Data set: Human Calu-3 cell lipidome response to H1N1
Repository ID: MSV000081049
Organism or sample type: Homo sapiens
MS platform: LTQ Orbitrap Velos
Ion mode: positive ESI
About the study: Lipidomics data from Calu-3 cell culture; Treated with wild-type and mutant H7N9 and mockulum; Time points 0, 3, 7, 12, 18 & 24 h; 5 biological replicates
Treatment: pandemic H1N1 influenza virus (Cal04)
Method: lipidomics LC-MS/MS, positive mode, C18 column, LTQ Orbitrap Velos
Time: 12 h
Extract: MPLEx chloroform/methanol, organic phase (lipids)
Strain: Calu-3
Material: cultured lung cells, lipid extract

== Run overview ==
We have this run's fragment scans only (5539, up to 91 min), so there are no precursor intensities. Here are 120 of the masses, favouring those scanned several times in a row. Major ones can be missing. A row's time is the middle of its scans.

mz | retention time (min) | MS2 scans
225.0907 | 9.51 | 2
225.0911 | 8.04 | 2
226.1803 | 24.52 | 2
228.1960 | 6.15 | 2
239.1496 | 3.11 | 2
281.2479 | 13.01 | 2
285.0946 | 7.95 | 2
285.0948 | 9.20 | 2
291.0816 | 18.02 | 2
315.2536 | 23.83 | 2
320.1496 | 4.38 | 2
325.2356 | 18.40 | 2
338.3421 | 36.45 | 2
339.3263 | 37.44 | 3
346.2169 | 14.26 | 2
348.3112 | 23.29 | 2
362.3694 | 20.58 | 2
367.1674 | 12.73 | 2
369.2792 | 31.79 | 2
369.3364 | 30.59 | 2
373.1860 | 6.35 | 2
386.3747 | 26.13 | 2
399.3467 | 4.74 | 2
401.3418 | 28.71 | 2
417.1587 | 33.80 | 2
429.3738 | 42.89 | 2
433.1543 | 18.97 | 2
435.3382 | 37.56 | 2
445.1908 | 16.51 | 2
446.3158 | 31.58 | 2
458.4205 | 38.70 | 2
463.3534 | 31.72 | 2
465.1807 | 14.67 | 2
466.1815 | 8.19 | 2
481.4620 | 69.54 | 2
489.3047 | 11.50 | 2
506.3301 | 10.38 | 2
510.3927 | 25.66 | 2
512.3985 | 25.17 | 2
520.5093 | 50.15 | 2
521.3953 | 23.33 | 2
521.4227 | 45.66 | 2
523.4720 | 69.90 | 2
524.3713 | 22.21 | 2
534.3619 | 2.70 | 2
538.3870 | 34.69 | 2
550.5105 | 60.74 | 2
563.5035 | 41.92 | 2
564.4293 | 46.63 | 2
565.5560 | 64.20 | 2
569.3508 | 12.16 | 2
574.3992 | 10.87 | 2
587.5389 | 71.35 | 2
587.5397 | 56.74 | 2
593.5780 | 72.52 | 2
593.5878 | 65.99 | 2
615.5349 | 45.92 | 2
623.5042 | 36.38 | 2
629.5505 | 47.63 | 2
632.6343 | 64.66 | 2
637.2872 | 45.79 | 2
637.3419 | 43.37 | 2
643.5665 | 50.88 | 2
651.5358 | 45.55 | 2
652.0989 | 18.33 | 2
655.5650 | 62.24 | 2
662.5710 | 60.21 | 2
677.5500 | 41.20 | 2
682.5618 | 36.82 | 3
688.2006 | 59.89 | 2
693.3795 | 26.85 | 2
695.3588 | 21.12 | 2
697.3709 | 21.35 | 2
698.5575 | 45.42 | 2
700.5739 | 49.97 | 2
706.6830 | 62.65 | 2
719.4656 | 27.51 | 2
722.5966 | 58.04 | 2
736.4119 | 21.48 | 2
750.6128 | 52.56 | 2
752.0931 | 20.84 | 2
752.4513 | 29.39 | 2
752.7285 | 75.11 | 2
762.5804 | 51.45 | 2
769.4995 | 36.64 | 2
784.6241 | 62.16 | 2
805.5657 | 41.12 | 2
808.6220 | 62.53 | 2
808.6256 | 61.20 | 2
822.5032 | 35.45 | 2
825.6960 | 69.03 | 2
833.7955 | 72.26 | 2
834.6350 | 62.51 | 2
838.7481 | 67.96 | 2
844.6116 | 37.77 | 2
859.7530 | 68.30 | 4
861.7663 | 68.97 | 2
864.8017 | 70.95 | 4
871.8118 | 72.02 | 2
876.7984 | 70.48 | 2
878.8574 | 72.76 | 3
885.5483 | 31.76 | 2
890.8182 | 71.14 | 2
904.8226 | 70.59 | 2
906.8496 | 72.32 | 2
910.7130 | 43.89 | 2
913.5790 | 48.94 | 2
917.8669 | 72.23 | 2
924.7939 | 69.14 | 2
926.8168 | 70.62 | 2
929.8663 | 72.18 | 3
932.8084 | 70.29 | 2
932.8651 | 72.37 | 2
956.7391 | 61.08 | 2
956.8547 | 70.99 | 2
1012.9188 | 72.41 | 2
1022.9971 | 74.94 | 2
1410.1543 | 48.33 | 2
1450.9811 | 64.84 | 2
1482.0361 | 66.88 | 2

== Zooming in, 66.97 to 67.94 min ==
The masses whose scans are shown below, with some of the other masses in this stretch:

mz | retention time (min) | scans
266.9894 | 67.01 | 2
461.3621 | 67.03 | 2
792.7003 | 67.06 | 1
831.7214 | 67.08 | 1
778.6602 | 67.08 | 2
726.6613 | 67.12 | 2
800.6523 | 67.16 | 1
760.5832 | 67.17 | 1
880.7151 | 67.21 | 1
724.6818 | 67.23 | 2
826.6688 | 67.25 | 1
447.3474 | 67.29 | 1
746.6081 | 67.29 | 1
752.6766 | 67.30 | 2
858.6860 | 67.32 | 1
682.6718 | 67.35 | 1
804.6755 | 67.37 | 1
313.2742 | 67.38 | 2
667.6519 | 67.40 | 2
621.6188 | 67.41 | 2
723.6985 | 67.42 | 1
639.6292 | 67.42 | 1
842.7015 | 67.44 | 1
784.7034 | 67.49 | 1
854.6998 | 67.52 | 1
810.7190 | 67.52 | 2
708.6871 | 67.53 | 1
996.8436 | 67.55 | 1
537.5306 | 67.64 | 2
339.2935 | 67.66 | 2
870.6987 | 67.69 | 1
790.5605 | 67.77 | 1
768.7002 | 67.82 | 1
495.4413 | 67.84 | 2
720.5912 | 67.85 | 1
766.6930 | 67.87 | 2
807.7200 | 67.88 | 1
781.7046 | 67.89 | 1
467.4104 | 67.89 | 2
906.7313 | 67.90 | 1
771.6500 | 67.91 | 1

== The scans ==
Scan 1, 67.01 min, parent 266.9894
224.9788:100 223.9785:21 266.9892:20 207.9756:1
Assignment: Reads as inorganic or metal-containing ion.

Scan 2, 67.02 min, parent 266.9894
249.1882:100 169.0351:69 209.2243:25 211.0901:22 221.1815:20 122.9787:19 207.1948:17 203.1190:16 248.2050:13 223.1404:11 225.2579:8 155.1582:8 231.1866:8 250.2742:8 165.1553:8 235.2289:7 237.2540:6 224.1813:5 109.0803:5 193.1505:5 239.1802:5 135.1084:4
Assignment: Reads as inorganic or metal-containing ion. A better scan would help confirm this.

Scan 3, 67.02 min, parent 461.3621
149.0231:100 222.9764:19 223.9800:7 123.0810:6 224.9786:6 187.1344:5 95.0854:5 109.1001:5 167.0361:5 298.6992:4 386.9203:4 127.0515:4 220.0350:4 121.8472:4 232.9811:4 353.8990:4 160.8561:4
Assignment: Ion formula probably C29H49O4+. A better scan would help confirm this.
Assigned peaks: m/z 149.0231 C8H5O3+; m/z 123.0810 C8H11O+; m/z 95.0854 C7H11+
Ranked candidates for C29H48O4 [M+H]+: 1-O-decyl 2-O-undecyl benzene-1,2-dicarboxylate, CCCCCCCCCCCOC(=O)c1ccccc1C(=O)OCCCCCCCCCC: 11%; other: 89%

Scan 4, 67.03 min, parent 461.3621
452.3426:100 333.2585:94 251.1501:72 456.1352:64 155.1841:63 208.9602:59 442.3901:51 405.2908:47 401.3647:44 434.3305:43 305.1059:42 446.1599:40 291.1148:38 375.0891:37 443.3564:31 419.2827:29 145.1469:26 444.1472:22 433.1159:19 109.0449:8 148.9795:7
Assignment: Ion formula probably C29H49O4+. A better scan would help confirm this.

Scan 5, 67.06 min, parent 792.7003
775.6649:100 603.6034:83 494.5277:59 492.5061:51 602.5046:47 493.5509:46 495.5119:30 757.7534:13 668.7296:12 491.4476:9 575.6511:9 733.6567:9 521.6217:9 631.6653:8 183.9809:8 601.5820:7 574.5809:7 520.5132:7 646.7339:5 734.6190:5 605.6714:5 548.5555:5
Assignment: Ion formula probably C49H92NO6+. What was isolated is the M+2 isotope of that ion.

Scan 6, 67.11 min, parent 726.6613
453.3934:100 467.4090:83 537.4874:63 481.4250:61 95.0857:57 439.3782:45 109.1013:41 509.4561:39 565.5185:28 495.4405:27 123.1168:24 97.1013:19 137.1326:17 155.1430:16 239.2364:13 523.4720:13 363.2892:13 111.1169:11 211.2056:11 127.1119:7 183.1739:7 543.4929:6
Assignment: Level 3: TG 41:0 | C44H84O6 | [M+NH4]+.
Assigned peaks: m/z 565.5185 C36H69O4+; m/z 537.4874 C34H65O4+; m/z 523.4720 C33H63O4+; m/z 509.4561 C32H61O4+; m/z 495.4405 C31H59O4+; m/z 481.4250 C30H57O4+; m/z 467.4090 C29H55O4+; m/z 453.3934 C28H53O4+; m/z 439.3782 C27H51O4+; m/z 363.2892 C23H39O3+; m/z 239.2364 C16H31O+; m/z 211.2056 C14H27O+; m/z 183.1739 C12H23O+; m/z 155.1430 C10H19O+; m/z 137.1326 C10H17+; m/z 127.1119 C8H15O+; m/z 123.1168 C9H15+; m/z 111.1169 C8H15+; m/z 109.1013 C8H13+; m/z 97.1013 C7H13+; m/z 95.0857 C7H11+

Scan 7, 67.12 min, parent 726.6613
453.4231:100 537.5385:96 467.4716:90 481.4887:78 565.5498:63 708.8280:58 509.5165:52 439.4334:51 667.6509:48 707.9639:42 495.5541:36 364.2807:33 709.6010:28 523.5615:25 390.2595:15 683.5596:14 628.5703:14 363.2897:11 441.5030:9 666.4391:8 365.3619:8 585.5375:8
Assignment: Composition C44H88NO6+; not identified further. A better scan would help confirm this.

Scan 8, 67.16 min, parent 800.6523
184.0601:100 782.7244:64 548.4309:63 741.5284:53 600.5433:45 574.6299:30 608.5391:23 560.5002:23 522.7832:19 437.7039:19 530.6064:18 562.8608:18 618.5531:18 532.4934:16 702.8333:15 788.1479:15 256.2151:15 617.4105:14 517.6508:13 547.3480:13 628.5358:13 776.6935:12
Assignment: Ion formula probably C46H91NO7P+. A better scan would help confirm this.

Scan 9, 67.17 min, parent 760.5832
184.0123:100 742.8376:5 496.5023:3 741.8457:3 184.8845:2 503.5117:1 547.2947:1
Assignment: A weak lead: PC 34:1, C42H83NO8P, [M]+. A better scan would help confirm this.

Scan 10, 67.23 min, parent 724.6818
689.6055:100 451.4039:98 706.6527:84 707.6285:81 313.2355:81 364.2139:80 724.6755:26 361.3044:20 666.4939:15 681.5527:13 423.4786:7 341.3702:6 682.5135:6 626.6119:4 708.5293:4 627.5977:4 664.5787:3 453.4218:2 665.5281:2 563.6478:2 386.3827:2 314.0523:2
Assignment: Ion formula probably C45H90NO5+. A better scan would help confirm this.

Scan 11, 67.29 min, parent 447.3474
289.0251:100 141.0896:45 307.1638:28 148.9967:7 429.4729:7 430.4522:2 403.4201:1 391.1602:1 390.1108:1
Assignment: Ion formula probably C28H47O4+. Some main peaks are unassigned, so the spectrum may be mixed.

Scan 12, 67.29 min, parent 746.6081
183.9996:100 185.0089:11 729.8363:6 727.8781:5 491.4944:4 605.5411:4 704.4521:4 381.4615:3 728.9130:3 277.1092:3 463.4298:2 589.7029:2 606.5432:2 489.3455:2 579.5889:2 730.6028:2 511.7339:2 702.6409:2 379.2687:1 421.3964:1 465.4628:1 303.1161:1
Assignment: Ion formula probably C42H85NO7P+.

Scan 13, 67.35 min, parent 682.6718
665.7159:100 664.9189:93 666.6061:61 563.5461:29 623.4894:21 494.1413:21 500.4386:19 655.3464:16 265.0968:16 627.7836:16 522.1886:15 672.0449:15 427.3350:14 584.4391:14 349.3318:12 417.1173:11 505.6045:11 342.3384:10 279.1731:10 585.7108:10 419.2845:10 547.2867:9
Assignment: Ion formula probably C43H88NO4+.

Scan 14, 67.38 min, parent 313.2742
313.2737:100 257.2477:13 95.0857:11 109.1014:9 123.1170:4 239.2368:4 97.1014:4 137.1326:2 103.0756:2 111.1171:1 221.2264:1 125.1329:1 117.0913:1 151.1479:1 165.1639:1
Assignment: Composition C19H37O3+; not identified further. Likely class: Glycerolipids.
Assigned peaks: m/z 313.2737 C19H37O3+ (precursor); m/z 257.2477 C16H33O2+; m/z 239.2368 C16H31O+; m/z 221.2264 C16H29+; m/z 151.1479 C11H19+; m/z 137.1326 C10H17+; m/z 125.1329 C9H17+; m/z 123.1170 C9H15+; m/z 117.0913 C6H13O2+; m/z 111.1171 C8H15+; m/z 109.1014 C8H13+; m/z 103.0756 C5H11O2+; m/z 97.1014 C7H13+; m/z 95.0857 C7H11+

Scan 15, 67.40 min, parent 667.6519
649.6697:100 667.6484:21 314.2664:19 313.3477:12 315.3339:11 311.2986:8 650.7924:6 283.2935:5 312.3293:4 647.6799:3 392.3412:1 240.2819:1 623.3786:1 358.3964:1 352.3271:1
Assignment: Reads as inorganic or metal-containing ion.

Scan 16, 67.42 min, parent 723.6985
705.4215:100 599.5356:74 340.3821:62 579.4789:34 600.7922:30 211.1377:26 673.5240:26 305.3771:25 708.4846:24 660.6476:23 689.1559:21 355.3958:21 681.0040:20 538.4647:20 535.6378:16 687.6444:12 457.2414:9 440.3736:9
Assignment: Ion formula probably C45H91N2O4+. This ion alone may not settle the call.

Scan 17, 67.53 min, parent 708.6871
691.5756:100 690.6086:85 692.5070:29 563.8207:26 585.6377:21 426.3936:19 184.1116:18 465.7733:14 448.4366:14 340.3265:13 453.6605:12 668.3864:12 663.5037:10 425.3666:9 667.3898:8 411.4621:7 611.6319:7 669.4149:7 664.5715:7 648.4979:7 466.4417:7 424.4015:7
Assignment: Ion formula probably C45H90NO4+. A better scan would help confirm this. Some main peaks are unassigned, so the spectrum may be mixed.

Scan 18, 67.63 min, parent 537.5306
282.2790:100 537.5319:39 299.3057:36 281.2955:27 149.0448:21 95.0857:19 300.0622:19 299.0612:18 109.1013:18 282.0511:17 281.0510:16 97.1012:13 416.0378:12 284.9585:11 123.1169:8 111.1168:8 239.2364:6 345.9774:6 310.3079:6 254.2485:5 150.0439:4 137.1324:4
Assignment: Small ions: 123.1169 C9H15+, 111.1168 C8H15+, 109.1013 C8H13+, 97.1012 C7H13+, 95.0857 C7H11+.

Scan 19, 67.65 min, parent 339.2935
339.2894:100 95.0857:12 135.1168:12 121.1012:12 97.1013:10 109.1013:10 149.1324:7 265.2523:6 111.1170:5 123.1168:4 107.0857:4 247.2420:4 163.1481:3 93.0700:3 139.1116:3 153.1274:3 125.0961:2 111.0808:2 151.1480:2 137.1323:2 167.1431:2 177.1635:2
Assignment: Small ions: 137.1323 C10H17+, 135.1168 C10H15+, 123.1168 C9H15+, 121.1012 C9H13+, 111.1170 C8H15+, 111.0808 C7H11O+, 109.1013 C8H13+, 107.0857 C8H11+, 97.1013 C7H13+, 95.0857 C7H11+, 93.0700 C7H9+.

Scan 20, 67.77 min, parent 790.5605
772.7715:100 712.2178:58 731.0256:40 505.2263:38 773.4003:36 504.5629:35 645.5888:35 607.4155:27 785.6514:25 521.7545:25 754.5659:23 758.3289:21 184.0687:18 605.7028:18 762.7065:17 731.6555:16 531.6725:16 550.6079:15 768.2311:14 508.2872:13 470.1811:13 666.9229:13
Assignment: Ion formula probably C42H81NO10P+.

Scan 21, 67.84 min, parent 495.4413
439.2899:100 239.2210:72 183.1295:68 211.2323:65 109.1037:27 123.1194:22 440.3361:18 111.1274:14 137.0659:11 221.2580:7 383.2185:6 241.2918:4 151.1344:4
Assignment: Composition C31H59O4+; not identified further. A better scan would help confirm this.

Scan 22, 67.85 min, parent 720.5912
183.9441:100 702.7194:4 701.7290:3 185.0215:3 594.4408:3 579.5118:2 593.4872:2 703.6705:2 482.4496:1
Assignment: Ion formula probably C40H83NO7P+. A better scan would help confirm this. Some main peaks are unassigned, so the spectrum may be mixed.

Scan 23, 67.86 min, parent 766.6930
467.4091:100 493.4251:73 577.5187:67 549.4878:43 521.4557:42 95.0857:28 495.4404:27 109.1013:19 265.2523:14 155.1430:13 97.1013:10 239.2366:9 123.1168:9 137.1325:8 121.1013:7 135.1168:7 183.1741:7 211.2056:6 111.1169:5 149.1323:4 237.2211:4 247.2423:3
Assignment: Level 3: TG 44:1 | C47H88O6 | [M+NH4]+.
Assigned peaks: m/z 577.5187 C37H69O4+; m/z 549.4878 C35H65O4+; m/z 521.4557 C33H61O4+; m/z 495.4404 C31H59O4+; m/z 493.4251 C31H57O4+; m/z 467.4091 C29H55O4+; m/z 265.2523 C18H33O+; m/z 239.2366 C16H31O+; m/z 211.2056 C14H27O+; m/z 183.1741 C12H23O+; m/z 155.1430 C10H19O+; m/z 137.1325 C10H17+; m/z 135.1168 C10H15+; m/z 123.1168 C9H15+; m/z 121.1013 C9H13+; m/z 111.1169 C8H15+; m/z 109.1013 C8H13+; m/z 97.1013 C7H13+; m/z 95.0857 C7H11+

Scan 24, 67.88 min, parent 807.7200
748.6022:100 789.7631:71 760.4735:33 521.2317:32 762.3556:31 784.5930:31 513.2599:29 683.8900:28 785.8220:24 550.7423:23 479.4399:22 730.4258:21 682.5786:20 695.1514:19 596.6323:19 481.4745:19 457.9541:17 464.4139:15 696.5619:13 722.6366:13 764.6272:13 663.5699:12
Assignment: Ion formula probably C49H95N2O6+. This ion alone may not settle the call.

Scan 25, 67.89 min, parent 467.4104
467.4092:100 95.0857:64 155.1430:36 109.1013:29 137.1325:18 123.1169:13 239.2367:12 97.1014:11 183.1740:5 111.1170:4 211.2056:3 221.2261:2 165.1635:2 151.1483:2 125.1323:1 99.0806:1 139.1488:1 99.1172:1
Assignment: Ion formula probably C29H55O4+. Likely class: Glycerolipids.
Assigned peaks: m/z 467.4092 C29H55O4+ (precursor); m/z 239.2367 C16H31O+; m/z 211.2056 C14H27O+; m/z 183.1740 C12H23O+; m/z 155.1430 C10H19O+; m/z 137.1325 C10H17+; m/z 123.1169 C9H15+; m/z 111.1170 C8H15+; m/z 109.1013 C8H13+; m/z 97.1014 C7H13+; m/z 95.0857 C7H11+

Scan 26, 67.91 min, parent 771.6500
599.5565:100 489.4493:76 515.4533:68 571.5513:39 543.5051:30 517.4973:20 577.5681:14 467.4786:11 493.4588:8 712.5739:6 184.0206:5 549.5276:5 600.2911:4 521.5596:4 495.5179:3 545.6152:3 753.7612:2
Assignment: Elutes with scan 23, and the two masses fit one molecule, C47H88O6, as [M+NH4]+ there and [M+Na]+ here. The ion is then C47H88NaO6+.
Assigned peaks: m/z 599.5565 C44H71+; m/z 493.4588 C30H62NaO3+; m/z 489.4493 C29H61O5+

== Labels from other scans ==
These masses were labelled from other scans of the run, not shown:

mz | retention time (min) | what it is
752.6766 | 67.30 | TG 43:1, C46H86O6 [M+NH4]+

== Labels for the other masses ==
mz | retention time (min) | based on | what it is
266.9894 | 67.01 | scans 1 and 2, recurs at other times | probably an inorganic or metal-containing ion (perhaps background, or a peak's tail)
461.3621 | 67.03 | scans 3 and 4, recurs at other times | tentatively C29H49O4+ (perhaps background, or a peak's tail)
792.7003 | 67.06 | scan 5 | perhaps an isotope peak of C49H92NO6+
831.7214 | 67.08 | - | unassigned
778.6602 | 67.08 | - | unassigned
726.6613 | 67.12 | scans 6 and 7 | TG 41:0, C44H84O6 [M+NH4]+
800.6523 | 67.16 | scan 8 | tentatively C46H91NO7P+
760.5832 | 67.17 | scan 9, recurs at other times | tentatively PC 34:1, C42H83NO8P [M]+ (perhaps background, or a peak's tail)
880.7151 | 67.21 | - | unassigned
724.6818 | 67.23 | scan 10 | tentatively C45H90NO5+
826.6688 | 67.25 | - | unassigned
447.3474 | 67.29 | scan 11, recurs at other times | tentatively C28H47O4+ (the spectrum may be mixed) (perhaps background, or a peak's tail)
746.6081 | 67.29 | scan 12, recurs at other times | tentatively C42H85NO7P+ (perhaps background, or a peak's tail)
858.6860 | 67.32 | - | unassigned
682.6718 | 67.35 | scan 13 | tentatively C43H88NO4+
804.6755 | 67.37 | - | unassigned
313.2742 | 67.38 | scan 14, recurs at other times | C19H37O3+ (perhaps background, or a peak's tail)
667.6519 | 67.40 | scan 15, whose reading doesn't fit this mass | unassigned
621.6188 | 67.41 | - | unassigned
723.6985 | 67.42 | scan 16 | tentatively C45H91N2O4+
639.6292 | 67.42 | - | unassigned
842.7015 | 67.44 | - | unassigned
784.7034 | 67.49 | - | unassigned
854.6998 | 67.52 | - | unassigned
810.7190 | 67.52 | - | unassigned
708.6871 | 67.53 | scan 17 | tentatively C45H90NO4+ (the spectrum may be mixed)
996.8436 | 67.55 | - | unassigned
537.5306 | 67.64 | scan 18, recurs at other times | unassigned (perhaps background, or a peak's tail)
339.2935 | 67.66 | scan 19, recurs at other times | unassigned (perhaps background, or a peak's tail)
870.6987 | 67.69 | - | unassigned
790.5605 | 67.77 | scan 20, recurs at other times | tentatively C42H81NO10P+ (perhaps background, or a peak's tail)
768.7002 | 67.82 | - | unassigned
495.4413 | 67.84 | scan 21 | probably C31H59O4+
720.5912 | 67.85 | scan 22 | tentatively C40H83NO7P+ (the spectrum may be mixed)
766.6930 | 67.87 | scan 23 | TG 44:1, C47H88O6 [M+NH4]+
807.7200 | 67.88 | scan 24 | tentatively C49H95N2O6+
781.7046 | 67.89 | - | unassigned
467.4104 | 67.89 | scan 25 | tentatively C29H55O4+
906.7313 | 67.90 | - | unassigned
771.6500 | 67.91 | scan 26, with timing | probably [M+Na]+ of the molecule that gives 766.6930 (TG 44:1)

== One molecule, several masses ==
- At 67.87 min, 2 masses probably come from one molecule, TG 44:1 (C47H88O6): 766.6930 [M+NH4]+ and 771.6500 [M+Na]+.